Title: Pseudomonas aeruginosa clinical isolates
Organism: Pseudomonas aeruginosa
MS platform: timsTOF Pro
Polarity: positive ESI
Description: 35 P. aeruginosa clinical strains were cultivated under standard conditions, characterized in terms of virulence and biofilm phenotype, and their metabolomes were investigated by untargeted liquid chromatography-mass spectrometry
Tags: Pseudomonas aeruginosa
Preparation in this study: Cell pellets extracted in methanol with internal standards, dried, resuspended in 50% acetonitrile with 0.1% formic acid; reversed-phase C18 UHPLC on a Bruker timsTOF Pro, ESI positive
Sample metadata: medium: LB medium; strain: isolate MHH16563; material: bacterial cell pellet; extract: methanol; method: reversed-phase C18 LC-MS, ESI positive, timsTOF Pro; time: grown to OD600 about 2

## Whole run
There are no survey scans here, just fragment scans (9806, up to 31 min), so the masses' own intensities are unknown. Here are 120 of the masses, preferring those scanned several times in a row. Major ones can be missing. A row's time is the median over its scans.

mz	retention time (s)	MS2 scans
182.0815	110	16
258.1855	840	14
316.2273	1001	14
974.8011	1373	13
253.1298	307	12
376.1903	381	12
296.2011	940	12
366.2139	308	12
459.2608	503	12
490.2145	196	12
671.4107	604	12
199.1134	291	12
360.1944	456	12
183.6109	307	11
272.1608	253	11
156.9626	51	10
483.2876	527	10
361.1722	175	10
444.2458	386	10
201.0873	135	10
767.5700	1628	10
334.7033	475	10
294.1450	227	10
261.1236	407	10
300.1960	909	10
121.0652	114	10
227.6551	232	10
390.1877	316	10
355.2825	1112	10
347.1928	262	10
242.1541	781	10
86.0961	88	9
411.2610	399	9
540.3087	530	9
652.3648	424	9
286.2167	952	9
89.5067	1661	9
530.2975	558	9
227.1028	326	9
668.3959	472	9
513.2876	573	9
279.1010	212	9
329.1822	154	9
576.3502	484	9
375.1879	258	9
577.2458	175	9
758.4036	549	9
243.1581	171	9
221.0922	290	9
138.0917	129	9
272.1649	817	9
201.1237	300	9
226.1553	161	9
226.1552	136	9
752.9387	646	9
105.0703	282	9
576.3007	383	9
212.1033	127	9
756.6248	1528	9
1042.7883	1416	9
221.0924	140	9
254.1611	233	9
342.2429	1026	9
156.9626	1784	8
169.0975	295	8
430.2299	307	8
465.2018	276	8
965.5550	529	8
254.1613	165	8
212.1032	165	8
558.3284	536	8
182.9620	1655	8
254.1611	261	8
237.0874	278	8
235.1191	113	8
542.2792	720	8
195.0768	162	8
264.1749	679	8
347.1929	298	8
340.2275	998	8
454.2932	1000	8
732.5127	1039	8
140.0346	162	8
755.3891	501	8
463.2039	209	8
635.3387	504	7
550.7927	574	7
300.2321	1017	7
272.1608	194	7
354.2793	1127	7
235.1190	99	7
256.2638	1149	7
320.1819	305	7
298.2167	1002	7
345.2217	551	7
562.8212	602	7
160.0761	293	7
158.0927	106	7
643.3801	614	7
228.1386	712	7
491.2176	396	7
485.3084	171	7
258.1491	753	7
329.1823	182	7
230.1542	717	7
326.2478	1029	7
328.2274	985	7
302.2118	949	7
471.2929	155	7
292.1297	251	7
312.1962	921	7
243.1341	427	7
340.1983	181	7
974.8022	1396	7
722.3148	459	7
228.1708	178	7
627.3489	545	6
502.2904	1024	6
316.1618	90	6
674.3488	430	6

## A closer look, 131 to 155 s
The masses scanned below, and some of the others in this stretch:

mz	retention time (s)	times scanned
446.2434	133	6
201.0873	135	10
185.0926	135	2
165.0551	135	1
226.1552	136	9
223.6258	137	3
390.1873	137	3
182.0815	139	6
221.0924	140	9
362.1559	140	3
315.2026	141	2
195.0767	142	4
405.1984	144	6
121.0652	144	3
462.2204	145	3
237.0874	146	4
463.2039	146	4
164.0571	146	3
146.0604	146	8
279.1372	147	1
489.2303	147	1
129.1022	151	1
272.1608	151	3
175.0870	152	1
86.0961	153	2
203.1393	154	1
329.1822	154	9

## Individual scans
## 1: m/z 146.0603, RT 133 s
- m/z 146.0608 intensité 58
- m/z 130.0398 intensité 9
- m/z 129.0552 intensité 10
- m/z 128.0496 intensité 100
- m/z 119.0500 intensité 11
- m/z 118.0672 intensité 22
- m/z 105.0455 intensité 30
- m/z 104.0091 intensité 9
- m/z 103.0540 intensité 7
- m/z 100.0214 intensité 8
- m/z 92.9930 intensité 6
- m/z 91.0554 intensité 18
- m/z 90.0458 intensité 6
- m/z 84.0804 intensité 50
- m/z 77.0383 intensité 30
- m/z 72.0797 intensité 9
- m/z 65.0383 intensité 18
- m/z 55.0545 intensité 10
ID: Ion formula C9H8NO+; adduct and structure open. This scan alone may not settle the call. (p = 0.98).
Fragment ions: 146.0608 C9H8NO+ (precursor); 128.0496 C9H6N+ (loss of H2O); 119.0500 C8H7O+ (loss of HCN); 103.0540 C8H7+ (loss of HNCO); 77.0383 C6H5+ (loss of C3H3NO); 65.0383 C5H5+ (loss of C4H3NO)

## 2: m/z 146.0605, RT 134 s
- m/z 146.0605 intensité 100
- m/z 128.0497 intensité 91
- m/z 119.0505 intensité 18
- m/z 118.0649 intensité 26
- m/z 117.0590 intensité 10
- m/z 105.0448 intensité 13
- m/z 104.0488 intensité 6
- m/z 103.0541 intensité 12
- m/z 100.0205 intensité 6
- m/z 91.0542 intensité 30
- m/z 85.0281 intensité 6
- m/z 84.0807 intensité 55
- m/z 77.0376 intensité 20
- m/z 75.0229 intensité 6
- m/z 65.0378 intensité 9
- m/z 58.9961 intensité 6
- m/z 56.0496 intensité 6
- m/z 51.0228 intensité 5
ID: Ion formula C9H8NO+; adduct and structure open. This scan alone may not settle the call. (p = 0.98).
Fragment ions: 146.0605 C9H8NO+ (precursor); 128.0497 C9H6N+ (loss of H2O); 118.0649 C8H8N+ (loss of CO); 104.0488 C7H6N+ (loss of C2H2O); 103.0541 C8H7+ (loss of HNCO); 91.0542 C7H7+ (loss of C2HNO); 65.0378 C5H5+ (loss of C4H3NO); 51.0228 C4H3+ (loss of C5H5NO)

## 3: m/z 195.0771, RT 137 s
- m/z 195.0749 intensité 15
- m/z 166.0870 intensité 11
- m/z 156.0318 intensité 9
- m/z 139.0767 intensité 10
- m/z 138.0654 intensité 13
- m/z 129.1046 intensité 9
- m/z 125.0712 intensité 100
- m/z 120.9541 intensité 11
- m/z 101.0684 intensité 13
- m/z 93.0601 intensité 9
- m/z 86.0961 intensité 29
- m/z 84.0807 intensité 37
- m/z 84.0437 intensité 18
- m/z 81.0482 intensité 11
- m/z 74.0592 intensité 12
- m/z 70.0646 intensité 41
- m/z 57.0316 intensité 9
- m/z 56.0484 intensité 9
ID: Ion formula C9H11N2O3+; adduct and structure open. This scan alone may not settle the call. (p = 0.97).
Fragment ions: 195.0749 C9H11N2O3+ (precursor); 125.0712 C6H9N2O+ (loss of C3H2O2); 84.0437 C4H6NO+; 74.0592 C3H8NO+; 70.0646 C4H8N+

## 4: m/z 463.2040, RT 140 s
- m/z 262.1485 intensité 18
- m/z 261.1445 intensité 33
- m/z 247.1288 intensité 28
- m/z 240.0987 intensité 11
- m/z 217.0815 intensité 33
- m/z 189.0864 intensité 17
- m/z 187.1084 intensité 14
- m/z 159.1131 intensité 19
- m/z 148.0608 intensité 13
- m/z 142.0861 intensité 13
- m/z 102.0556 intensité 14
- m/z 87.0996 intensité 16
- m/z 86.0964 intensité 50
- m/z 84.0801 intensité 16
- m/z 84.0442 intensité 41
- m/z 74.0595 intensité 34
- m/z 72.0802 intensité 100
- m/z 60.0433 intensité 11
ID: Likely formula C18H30N4O10 ([M+H]+, ion C18H31N4O10+). (p = 0.88).
Fragment ions: 261.1445 C11H21N2O5+; 247.1288 C10H19N2O5+; 240.0987 C10H14N3O4+; 217.0815 C8H13N2O5+; 189.0864 C7H13N2O4+; 187.1084 C8H15N2O3+; 159.1131 C7H15N2O2+; 148.0608 C5H10NO4+; 142.0861 C7H12NO2+; 102.0556 C4H8NO2+; 86.0964 C5H12N+; 84.0801 C5H10N+; 84.0442 C4H6NO+; 74.0595 C3H8NO+; 72.0802 C4H10N+

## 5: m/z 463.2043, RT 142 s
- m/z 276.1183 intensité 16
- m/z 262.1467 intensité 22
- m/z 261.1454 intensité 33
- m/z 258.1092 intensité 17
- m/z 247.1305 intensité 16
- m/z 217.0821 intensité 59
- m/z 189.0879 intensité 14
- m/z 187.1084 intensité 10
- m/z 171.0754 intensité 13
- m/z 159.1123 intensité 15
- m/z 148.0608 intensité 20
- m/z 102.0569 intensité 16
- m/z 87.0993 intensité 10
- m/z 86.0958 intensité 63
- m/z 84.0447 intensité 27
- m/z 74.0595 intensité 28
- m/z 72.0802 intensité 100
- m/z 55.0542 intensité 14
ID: Likely formula C18H30N4O10 ([M+H]+, ion C18H31N4O10+). (p = 0.89).
Fragment ions: 261.1454 C11H21N2O5+; 258.1092 C10H16N3O5+; 217.0821 C8H13N2O5+; 189.0879 C7H13N2O4+; 187.1084 C8H15N2O3+; 159.1123 C7H15N2O2+; 148.0608 C5H10NO4+; 86.0958 C5H12N+; 84.0447 C4H6NO+; 74.0595 C3H8NO+; 72.0802 C4H10N+; 55.0542 C4H7+

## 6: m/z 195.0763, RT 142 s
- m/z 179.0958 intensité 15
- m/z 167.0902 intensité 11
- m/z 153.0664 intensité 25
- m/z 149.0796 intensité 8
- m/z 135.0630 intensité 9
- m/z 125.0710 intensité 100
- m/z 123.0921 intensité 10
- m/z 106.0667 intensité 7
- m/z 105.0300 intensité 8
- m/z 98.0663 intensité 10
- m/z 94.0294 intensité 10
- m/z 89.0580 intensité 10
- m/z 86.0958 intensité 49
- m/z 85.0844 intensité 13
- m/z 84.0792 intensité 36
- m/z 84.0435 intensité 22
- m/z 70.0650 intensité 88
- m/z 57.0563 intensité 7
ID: Likely formula C9H10N2O3 ([M+H]+, ion C9H11N2O3+). (p = 0.84).
Fragment ions: 153.0664 C7H9N2O2+ (loss of C2H2O); 125.0710 C6H9N2O+ (loss of C3H2O2); 123.0921 C7H11N2+ (loss of C2O3); 105.0300 C2H5N2O3+ (loss of C7H6); 94.0294 C5H4NO+; 70.0650 C4H8N+

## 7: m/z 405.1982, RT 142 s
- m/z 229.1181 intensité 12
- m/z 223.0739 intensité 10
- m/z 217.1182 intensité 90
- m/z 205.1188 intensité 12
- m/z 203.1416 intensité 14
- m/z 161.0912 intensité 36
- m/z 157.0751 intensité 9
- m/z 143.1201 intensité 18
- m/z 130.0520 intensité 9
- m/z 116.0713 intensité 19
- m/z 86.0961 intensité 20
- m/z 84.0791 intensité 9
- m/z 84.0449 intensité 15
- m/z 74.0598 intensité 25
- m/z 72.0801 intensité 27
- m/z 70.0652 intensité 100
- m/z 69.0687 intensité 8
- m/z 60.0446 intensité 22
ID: Likely formula C16H28N4O8 ([M+H]+, ion C16H29N4O8+). (p = 0.96).
Ranked candidates for C16H28N4O8 [M+H]+: CC(O)C(NC(=O)C1CCCN1C(=O)C(NC(=O)C(N)CO)C(C)O)C(=O)O (in silico): 0.11; other: 0.89
Fragment ions: 229.1181 C10H17N2O4+; 217.1182 C9H17N2O4+; 205.1188 C8H17N2O4+; 203.1416 C12H17N3+•; 116.0713 C5H10NO2+; 86.0961 C5H12N+; 84.0449 C4H6NO+; 74.0598 C3H8NO+; 72.0801 C4H10N+; 70.0652 C4H8N+; 60.0446 C2H6NO+

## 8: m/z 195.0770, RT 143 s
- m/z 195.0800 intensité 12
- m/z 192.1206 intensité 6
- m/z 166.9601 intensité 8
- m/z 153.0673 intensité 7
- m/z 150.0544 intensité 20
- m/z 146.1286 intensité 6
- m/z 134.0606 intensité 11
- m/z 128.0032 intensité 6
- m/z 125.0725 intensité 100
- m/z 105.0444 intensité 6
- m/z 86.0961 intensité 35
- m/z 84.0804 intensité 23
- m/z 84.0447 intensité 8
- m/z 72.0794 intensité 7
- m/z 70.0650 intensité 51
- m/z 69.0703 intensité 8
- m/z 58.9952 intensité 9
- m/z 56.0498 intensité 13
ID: Ion formula C9H11N2O3+; adduct and structure open. This scan alone may not settle the call. Some main peaks are unassigned, so the spectrum may be mixed.

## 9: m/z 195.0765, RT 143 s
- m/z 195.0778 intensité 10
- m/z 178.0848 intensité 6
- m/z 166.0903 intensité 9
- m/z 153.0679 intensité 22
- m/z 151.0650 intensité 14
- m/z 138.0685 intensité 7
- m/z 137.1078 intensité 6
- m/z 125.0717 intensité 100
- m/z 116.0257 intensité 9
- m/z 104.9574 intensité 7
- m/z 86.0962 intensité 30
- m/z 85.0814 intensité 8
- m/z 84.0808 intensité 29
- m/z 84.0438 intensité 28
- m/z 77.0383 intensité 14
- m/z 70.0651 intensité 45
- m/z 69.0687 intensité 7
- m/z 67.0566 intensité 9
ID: Ion formula C9H11N2O3+; adduct and structure open. (p = 0.98).
Fragment ions: 195.0778 C9H11N2O3+ (precursor); 125.0717 C6H9N2O+ (loss of C3H2O2); 84.0438 C4H6NO+; 77.0383 C6H5+; 70.0651 C4H8N+

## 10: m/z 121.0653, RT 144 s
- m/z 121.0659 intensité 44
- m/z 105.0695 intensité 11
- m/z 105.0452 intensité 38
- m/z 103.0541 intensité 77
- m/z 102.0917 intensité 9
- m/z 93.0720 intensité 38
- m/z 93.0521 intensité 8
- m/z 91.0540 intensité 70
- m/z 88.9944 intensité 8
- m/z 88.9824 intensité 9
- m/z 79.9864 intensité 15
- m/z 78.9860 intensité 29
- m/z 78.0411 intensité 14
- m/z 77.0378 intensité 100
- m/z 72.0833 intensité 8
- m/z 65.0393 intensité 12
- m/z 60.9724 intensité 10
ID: Ion formula C8H9O+; adduct and structure open. This scan alone may not settle the call. (p = 0.98).
Fragment ions: 121.0659 C8H9O+ (precursor); 103.0541 C8H7+ (loss of H2O); 91.0540 C7H7+ (loss of CH2O); 77.0378 C6H5+ (loss of C2H4O); 65.0393 C5H5+ (loss of C3H4O)

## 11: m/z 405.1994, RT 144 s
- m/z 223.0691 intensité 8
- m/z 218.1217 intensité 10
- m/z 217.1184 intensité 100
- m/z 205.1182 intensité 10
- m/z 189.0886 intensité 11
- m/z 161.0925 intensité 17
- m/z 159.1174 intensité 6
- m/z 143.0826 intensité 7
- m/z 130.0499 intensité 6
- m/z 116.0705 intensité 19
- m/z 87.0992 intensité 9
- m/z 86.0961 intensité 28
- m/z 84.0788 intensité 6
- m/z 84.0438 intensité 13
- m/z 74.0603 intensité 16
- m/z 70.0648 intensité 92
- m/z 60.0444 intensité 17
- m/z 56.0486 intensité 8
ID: Likely formula C16H28N4O8 ([M+H]+, ion C16H29N4O8+). (p = 0.95). Likely class: Polypeptides.
Ranked candidates for C16H28N4O8 [M+H]+: CC(O)C(NC(=O)C1CCCN1C(=O)C(NC(=O)C(N)CO)C(C)O)C(=O)O (in silico): 0.18; other: 0.82
Fragment ions: 217.1184 C9H17N2O4+; 205.1182 C8H17N2O4+; 161.0925 C6H13N2O3+; 159.1174 C12H15+; 143.0826 C6H11N2O2+; 130.0499 C5H8NO3+; 116.0705 C5H10NO2+; 86.0961 C5H12N+; 84.0438 C4H6NO+; 74.0603 C3H8NO+; 70.0648 C4H8N+; 60.0444 C2H6NO+; 56.0486 C3H6N+

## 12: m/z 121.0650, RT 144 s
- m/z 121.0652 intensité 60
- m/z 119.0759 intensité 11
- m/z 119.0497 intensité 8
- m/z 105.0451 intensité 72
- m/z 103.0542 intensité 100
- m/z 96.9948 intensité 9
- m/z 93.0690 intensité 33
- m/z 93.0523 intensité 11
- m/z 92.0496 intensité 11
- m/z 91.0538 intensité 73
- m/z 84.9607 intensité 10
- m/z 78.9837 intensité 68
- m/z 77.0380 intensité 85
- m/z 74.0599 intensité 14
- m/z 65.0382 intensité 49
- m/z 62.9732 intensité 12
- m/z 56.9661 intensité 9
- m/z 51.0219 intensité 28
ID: Ion formula C8H9O+; adduct and structure open. This scan alone may not settle the call. (p = 0.98).
Fragment ions: 121.0652 C8H9O+ (precursor); 103.0542 C8H7+ (loss of H2O); 91.0538 C7H7+ (loss of CH2O); 77.0380 C6H5+ (loss of C2H4O); 65.0382 C5H5+ (loss of C3H4O)

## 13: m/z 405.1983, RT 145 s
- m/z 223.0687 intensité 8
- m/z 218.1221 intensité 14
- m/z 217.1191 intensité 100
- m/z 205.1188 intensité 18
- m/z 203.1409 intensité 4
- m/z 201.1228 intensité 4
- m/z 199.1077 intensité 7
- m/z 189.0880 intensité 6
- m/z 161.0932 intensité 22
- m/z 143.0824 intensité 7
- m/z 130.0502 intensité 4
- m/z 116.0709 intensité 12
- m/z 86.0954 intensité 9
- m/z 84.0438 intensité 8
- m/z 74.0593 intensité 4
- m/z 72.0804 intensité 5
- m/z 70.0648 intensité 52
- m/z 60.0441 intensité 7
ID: Likely formula C16H28N4O8 ([M+H]+, ion C16H29N4O8+). (p = 0.96). Likely class: Polypeptides.
Ranked candidates for C16H28N4O8 [M+H]+: CC(O)C(NC(=O)C1CCCN1C(=O)C(NC(=O)C(N)CO)C(C)O)C(=O)O (in silico): 0.18; other: 0.82
Fragment ions: 217.1191 C9H17N2O4+; 205.1188 C8H17N2O4+; 201.1228 C9H17N2O3+; 199.1077 C9H15N2O3+; 189.0880 C7H13N2O4+; 161.0932 C6H13N2O3+; 143.0824 C6H11N2O2+; 130.0502 C5H8NO3+; 116.0709 C5H10NO2+; 84.0438 C4H6NO+; 72.0804 C4H10N+; 70.0648 C4H8N+; 60.0441 C2H6NO+

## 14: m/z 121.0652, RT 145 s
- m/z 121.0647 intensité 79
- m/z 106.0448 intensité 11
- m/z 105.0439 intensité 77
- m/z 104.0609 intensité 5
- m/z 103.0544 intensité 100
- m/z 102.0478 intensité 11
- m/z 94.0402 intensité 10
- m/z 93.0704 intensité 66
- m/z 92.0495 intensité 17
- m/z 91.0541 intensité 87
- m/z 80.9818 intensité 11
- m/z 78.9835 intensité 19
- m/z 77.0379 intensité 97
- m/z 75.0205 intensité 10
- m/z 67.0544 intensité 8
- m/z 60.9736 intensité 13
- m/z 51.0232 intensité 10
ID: Ion formula C8H9O+; adduct and structure open. This scan alone may not settle the call. (p = 0.98).
Fragment ions: 121.0647 C8H9O+ (precursor); 103.0544 C8H7+ (loss of H2O); 93.0704 C7H9+ (loss of CO); 91.0541 C7H7+ (loss of CH2O); 77.0379 C6H5+ (loss of C2H4O); 67.0544 C5H7+ (loss of C3H2O); 51.0232 C4H3+ (loss of C4H6O)

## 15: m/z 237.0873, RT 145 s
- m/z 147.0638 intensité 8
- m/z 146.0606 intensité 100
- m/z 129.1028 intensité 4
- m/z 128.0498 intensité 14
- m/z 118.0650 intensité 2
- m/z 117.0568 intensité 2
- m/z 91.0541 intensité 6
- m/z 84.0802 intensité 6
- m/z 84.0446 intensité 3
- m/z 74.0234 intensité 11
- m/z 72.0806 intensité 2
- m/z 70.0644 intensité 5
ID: Likely formula C11H12N2O4 ([M+H]+, ion C11H13N2O4+). (p = 0.99).
Ranked candidates for C11H12N2O4 [M+H]+: 3-(3-hydroxy-2-oxo-2,3-dihydro-1H-indol-3-yl)-alanine, NC(CC1(O)C(=O)Nc2ccccc21)C(=O)O: 0.30; O=C(O)C1CC2c3ccccc3N(O)C2(O)N1: 0.09; O=C(O)C1CC2(O)c3cccc(O)c3NC2N1: 0.05; 2-amino-3-[(3S)-3-hydroperoxyindol-3-yl]propanoic acid, NC(CC1(OO)C=Nc2ccccc21)C(=O)O: 0.05; 2-amino-3-(1-hydroxy-2-oxo-3H-indol-3-yl)propanoic acid, NC(CC1C(=O)N(O)c2ccccc21)C(=O)O: 0.05; other: 0.46
Fragment ions: 146.0606 C9H8NO+ (loss of C2H5NO3); 128.0498 C9H6N+; 91.0541 C7H7+; 84.0802 C5H10N+; 74.0234 C2H4NO2+; 70.0644 C4H8N+

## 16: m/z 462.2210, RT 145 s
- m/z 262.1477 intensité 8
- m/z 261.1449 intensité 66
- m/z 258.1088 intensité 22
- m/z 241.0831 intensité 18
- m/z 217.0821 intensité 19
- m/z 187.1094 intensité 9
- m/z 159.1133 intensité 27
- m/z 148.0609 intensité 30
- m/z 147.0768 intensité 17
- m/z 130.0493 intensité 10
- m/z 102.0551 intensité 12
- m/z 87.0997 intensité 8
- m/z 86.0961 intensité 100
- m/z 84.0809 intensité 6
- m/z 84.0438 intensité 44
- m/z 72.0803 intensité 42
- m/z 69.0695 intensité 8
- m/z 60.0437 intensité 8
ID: Likely formula C18H31N5O9 ([M+H]+, ion C18H32N5O9+). This scan alone may not settle the call. (p = 0.89).
Ranked candidates for C18H31N5O9 [M+H]+: CC(C)C(NC(=O)C(N)CO)C(=O)NC(CCC(=O)O)C(=O)NC(CCC(N)=O)C(=O)O (in silico): 0.10; other: 0.90
Fragment ions: 261.1449 C11H21N2O5+; 258.1088 C10H16N3O5+; 241.0831 C10H13N2O5+; 217.0821 C8H13N2O5+; 159.1133 C7H15N2O2+; 148.0609 C5H10NO4+; 147.0768 C5H11N2O3+; 130.0493 C5H8NO3+; 102.0551 C4H8NO2+; 86.0961 C5H12N+; 84.0809 C5H10N+; 84.0438 C4H6NO+; 72.0803 C4H10N+; 69.0695 C5H9+; 60.0437 C2H6NO+

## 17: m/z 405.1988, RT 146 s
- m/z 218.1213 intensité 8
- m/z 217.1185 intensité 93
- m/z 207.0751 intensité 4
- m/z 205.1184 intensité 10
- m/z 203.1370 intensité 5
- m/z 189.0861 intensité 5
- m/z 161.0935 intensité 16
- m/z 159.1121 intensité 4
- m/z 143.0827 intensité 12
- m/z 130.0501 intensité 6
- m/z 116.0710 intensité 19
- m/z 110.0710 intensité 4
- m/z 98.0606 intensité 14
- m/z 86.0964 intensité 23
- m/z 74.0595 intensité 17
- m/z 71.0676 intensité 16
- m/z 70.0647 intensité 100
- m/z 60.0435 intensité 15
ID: Likely formula C16H28N4O8 ([M+H]+, ion C16H29N4O8+). (p = 0.95).
Ranked candidates for C16H28N4O8 [M+H]+: CC(O)C(NC(=O)C1CCCN1C(=O)C(NC(=O)C(N)CO)C(C)O)C(=O)O (in silico): 0.18; other: 0.82
Fragment ions: 217.1185 C9H17N2O4+; 205.1184 C8H17N2O4+; 143.0827 C6H11N2O2+; 130.0501 C5H8NO3+; 116.0710 C5H10NO2+; 110.0710 C5H8N3+; 98.0606 C5H8NO+; 86.0964 C5H12N+; 74.0595 C3H8NO+; 70.0647 C4H8N+

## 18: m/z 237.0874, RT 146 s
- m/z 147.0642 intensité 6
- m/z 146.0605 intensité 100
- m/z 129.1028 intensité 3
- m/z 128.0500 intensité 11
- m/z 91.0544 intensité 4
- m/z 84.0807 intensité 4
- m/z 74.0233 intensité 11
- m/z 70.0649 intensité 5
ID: Likely formula C11H12N2O4 ([M+H]+, ion C11H13N2O4+). (p = 0.99).
Ranked candidates for C11H12N2O4 [M+H]+: 3-(3-hydroxy-2-oxo-2,3-dihydro-1H-indol-3-yl)-alanine, NC(CC1(O)C(=O)Nc2ccccc21)C(=O)O: 0.30; O=C(O)C1CC2c3ccccc3N(O)C2(O)N1: 0.09; O=C(O)C1CC2(O)c3cccc(O)c3NC2N1: 0.05; 2-amino-3-[(3S)-3-hydroperoxyindol-3-yl]propanoic acid, NC(CC1(OO)C=Nc2ccccc21)C(=O)O: 0.05; 2-amino-3-(1-hydroxy-2-oxo-3H-indol-3-yl)propanoic acid, NC(CC1C(=O)N(O)c2ccccc21)C(=O)O: 0.05; other: 0.46
Fragment ions: 146.0605 C9H8NO+ (loss of C2H5NO3); 128.0500 C9H6N+; 91.0544 C7H7+; 84.0807 C5H10N+; 74.0233 C2H4NO2+; 70.0649 C4H8N+

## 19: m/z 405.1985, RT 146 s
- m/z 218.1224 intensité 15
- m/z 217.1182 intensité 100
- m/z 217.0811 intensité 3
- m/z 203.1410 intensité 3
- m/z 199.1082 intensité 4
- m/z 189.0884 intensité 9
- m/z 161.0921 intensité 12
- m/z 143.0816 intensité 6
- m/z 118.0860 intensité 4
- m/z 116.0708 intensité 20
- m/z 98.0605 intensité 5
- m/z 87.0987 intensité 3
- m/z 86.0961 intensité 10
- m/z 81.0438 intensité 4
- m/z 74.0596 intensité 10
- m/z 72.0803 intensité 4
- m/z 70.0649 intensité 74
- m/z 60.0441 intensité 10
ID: Likely formula C16H28N4O8 ([M+H]+, ion C16H29N4O8+). (p = 0.98).
Ranked candidates for C16H28N4O8 [M+H]+: CC(O)C(NC(=O)C1CCCN1C(=O)C(NC(=O)C(N)CO)C(C)O)C(=O)O (in silico): 0.18; other: 0.82
Fragment ions: 217.1182 C9H17N2O4+; 199.1082 C9H15N2O3+; 161.0921 C6H13N2O3+; 143.0816 C6H11N2O2+; 116.0708 C5H10NO2+; 98.0605 C5H8NO+; 86.0961 C5H12N+; 74.0596 C3H8NO+; 70.0649 C4H8N+; 60.0441 C2H6NO+

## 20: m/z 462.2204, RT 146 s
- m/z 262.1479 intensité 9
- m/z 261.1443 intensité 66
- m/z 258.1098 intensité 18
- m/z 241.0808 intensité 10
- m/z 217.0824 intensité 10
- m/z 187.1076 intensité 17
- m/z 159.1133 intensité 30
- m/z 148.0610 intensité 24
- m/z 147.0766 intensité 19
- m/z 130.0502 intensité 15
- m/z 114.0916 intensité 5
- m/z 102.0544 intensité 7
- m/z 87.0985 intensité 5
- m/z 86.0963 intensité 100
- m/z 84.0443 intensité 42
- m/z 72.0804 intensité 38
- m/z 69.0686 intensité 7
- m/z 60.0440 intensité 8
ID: Likely formula C18H31N5O9 ([M+H]+, ion C18H32N5O9+). This scan alone may not settle the call. (p = 0.91).
Ranked candidates for C18H31N5O9 [M+H]+: CC(C)C(NC(=O)C(N)CO)C(=O)NC(CCC(=O)O)C(=O)NC(CCC(N)=O)C(=O)O (in silico): 0.11; other: 0.89
Fragment ions: 261.1443 C11H21N2O5+; 258.1098 C10H16N3O5+; 217.0824 C8H13N2O5+; 187.1076 C8H15N2O3+; 159.1133 C7H15N2O2+; 148.0610 C5H10NO4+; 147.0766 C5H11N2O3+; 130.0502 C5H8NO3+; 114.0916 C6H12NO+; 102.0544 C4H8NO2+; 86.0963 C5H12N+; 84.0443 C4H6NO+; 72.0804 C4H10N+; 60.0440 C2H6NO+

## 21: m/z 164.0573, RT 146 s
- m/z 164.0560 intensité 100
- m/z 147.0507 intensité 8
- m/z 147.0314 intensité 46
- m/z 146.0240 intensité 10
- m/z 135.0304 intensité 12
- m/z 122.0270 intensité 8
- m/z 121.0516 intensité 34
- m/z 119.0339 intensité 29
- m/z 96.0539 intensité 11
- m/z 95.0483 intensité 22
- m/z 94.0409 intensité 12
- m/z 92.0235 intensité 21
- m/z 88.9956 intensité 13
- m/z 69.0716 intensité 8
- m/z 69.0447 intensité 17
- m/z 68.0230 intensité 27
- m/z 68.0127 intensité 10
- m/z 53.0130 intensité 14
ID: Likely formula C6H5N5O ([M+H]+, ion C6H6N5O+). This scan alone may not settle the call. (p = 0.91).
Ranked candidates for C6H5N5O [M+H]+: Pterin, Nc1nc(O)c2nccnc2n1: 0.39; 4-amino-3H-pteridin-2-one, Nc1[nH]c(=O)nc2nccnc12: 0.15; 4-amino-3H-pyrimido[4,5-d]pyridazin-2-one, Nc1[nH]c(=O)nc2cnncc12: 0.04; other: 0.42
Fragment ions: 164.0560 C6H6N5O+ (precursor); 135.0304 C5H3N4O+ (loss of CH3N); 121.0516 C5H5N4+ (loss of HNCO); 95.0483 C4H5N3+•; 94.0409 C4H4N3+ (loss of C2H2N2O); 92.0235 C4H2N3+ (loss of C2H4N2O); 69.0447 C3H5N2+ (loss of C3HN3O); 68.0127 C3H2NO+ (loss of C3H4N4); 53.0130 C2HN2+

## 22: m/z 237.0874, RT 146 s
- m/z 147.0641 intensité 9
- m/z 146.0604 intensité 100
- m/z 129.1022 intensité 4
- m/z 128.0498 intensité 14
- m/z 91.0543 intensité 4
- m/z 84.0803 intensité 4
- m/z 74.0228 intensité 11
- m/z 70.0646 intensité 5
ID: Likely formula C11H12N2O4 ([M+H]+, ion C11H13N2O4+). (p = 0.99).
Ranked candidates for C11H12N2O4 [M+H]+: 3-(3-hydroxy-2-oxo-2,3-dihydro-1H-indol-3-yl)-alanine, NC(CC1(O)C(=O)Nc2ccccc21)C(=O)O: 0.30; O=C(O)C1CC2c3ccccc3N(O)C2(O)N1: 0.09; O=C(O)C1CC2(O)c3cccc(O)c3NC2N1: 0.05; 2-amino-3-[(3S)-3-hydroperoxyindol-3-yl]propanoic acid, NC(CC1(OO)C=Nc2ccccc21)C(=O)O: 0.05; 2-amino-3-(1-hydroxy-2-oxo-3H-indol-3-yl)propanoic acid, NC(CC1C(=O)N(O)c2ccccc21)C(=O)O: 0.05; other: 0.46
Fragment ions: 146.0604 C9H8NO+ (loss of C2H5NO3); 128.0498 C9H6N+; 91.0543 C7H7+; 74.0228 C2H4NO2+; 70.0646 C4H8N+

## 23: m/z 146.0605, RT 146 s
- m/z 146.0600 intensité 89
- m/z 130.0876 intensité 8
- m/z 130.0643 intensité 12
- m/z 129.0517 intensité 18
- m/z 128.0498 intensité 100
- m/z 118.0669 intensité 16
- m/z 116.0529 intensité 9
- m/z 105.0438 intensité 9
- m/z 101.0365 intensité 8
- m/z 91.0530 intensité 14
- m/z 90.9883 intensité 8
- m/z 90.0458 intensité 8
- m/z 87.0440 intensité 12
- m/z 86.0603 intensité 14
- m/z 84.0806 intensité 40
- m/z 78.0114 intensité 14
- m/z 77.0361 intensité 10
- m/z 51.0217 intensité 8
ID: Ion formula C9H8NO+; adduct and structure open. May be an in-source fragment.

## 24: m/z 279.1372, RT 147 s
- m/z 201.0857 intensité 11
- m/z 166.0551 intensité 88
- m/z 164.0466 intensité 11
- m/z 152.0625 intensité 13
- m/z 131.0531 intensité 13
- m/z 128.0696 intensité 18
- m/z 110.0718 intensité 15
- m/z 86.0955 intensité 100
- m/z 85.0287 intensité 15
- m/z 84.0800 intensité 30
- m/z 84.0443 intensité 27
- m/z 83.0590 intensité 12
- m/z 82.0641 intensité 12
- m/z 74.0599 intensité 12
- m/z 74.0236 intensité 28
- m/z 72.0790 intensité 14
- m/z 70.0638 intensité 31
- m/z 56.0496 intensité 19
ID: Low-mass fragments fit 110.0718 C5H8N3+, 85.0287 C4H5O2+, 84.0443 C4H6NO+, 74.0599 C3H8NO+, 74.0236 C2H4NO2+, 56.0496 C3H6N+. No formula scored well. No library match.

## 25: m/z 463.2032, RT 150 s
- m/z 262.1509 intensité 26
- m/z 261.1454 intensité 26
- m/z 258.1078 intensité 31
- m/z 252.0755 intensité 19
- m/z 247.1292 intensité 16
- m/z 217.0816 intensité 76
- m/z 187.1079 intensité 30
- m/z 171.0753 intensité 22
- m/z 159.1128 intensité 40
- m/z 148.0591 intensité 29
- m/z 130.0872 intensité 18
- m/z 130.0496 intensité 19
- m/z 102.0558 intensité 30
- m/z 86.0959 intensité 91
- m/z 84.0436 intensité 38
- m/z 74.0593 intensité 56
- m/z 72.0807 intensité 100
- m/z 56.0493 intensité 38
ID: Likely formula C18H30N4O10 ([M+H]+, ion C18H31N4O10+). (p = 0.89).
Fragment ions: 261.1454 C11H21N2O5+; 252.0755 C11H12N2O5+•; 247.1292 C10H19N2O5+; 217.0816 C8H13N2O5+; 187.1079 C8H15N2O3+; 159.1128 C7H15N2O2+; 130.0872 C6H12NO2+; 130.0496 C5H8NO3+; 102.0558 C4H8NO2+; 86.0959 C5H12N+; 74.0593 C3H8NO+; 72.0807 C4H10N+; 56.0493 C3H6N+

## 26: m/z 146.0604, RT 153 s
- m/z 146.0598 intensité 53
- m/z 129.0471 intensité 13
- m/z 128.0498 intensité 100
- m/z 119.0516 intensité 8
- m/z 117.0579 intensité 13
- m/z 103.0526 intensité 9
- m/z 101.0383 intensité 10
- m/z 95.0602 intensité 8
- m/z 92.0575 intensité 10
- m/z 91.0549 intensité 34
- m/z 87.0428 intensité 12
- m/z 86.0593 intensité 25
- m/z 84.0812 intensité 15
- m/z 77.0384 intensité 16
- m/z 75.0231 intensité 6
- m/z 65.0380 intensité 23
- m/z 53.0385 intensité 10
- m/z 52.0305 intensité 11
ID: Ion formula C9H8NO+; adduct and structure open. (p = 1.00). Likely class: Isoquinolines and derivatives.
Fragment ions: 146.0598 C9H8NO+ (precursor); 128.0498 C9H6N+ (loss of H2O); 117.0579 C8H7N+•; 101.0383 C8H5+ (loss of CH3NO); 91.0549 C7H7+ (loss of C2HNO); 77.0384 C6H5+ (loss of C3H3NO); 65.0380 C5H5+ (loss of C4H3NO); 53.0385 C4H5+ (loss of C5H3NO)

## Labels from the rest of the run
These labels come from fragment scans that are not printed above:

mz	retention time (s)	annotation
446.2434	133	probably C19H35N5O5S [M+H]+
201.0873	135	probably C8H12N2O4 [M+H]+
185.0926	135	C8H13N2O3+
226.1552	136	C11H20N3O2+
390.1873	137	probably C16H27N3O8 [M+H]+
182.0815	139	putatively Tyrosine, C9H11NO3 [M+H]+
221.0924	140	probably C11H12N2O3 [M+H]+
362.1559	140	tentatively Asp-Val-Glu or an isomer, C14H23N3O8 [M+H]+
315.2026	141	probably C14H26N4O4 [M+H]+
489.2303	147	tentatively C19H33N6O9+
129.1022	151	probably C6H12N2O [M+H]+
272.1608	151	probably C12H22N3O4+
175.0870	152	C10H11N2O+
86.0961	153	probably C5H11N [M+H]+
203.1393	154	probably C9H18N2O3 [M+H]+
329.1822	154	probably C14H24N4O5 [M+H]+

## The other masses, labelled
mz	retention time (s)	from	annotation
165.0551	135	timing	probably [M+H-NH3]+ of the molecule that gives 182.0815 (putatively Tyrosine)
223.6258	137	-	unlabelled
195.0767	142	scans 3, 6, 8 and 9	probably C9H10N2O3 [M+H]+
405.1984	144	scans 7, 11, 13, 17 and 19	probably C16H28N4O8 [M+H]+
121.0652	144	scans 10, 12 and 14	probably C8H9O+
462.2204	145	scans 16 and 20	probably C18H31N5O9 [M+H]+
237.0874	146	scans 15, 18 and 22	probably C11H12N2O4 [M+H]+
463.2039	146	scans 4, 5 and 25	probably C18H30N4O10 [M+H]+
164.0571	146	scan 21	probably C6H5N5O [M+H]+
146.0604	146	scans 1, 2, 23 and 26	probably C9H8NO+
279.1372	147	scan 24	unlabelled

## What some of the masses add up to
- At 139 s, 2 masses probably come from one molecule, putatively Tyrosine (C9H11NO3): 182.0815 [M+H]+ and 165.0551 [M+H-NH3]+.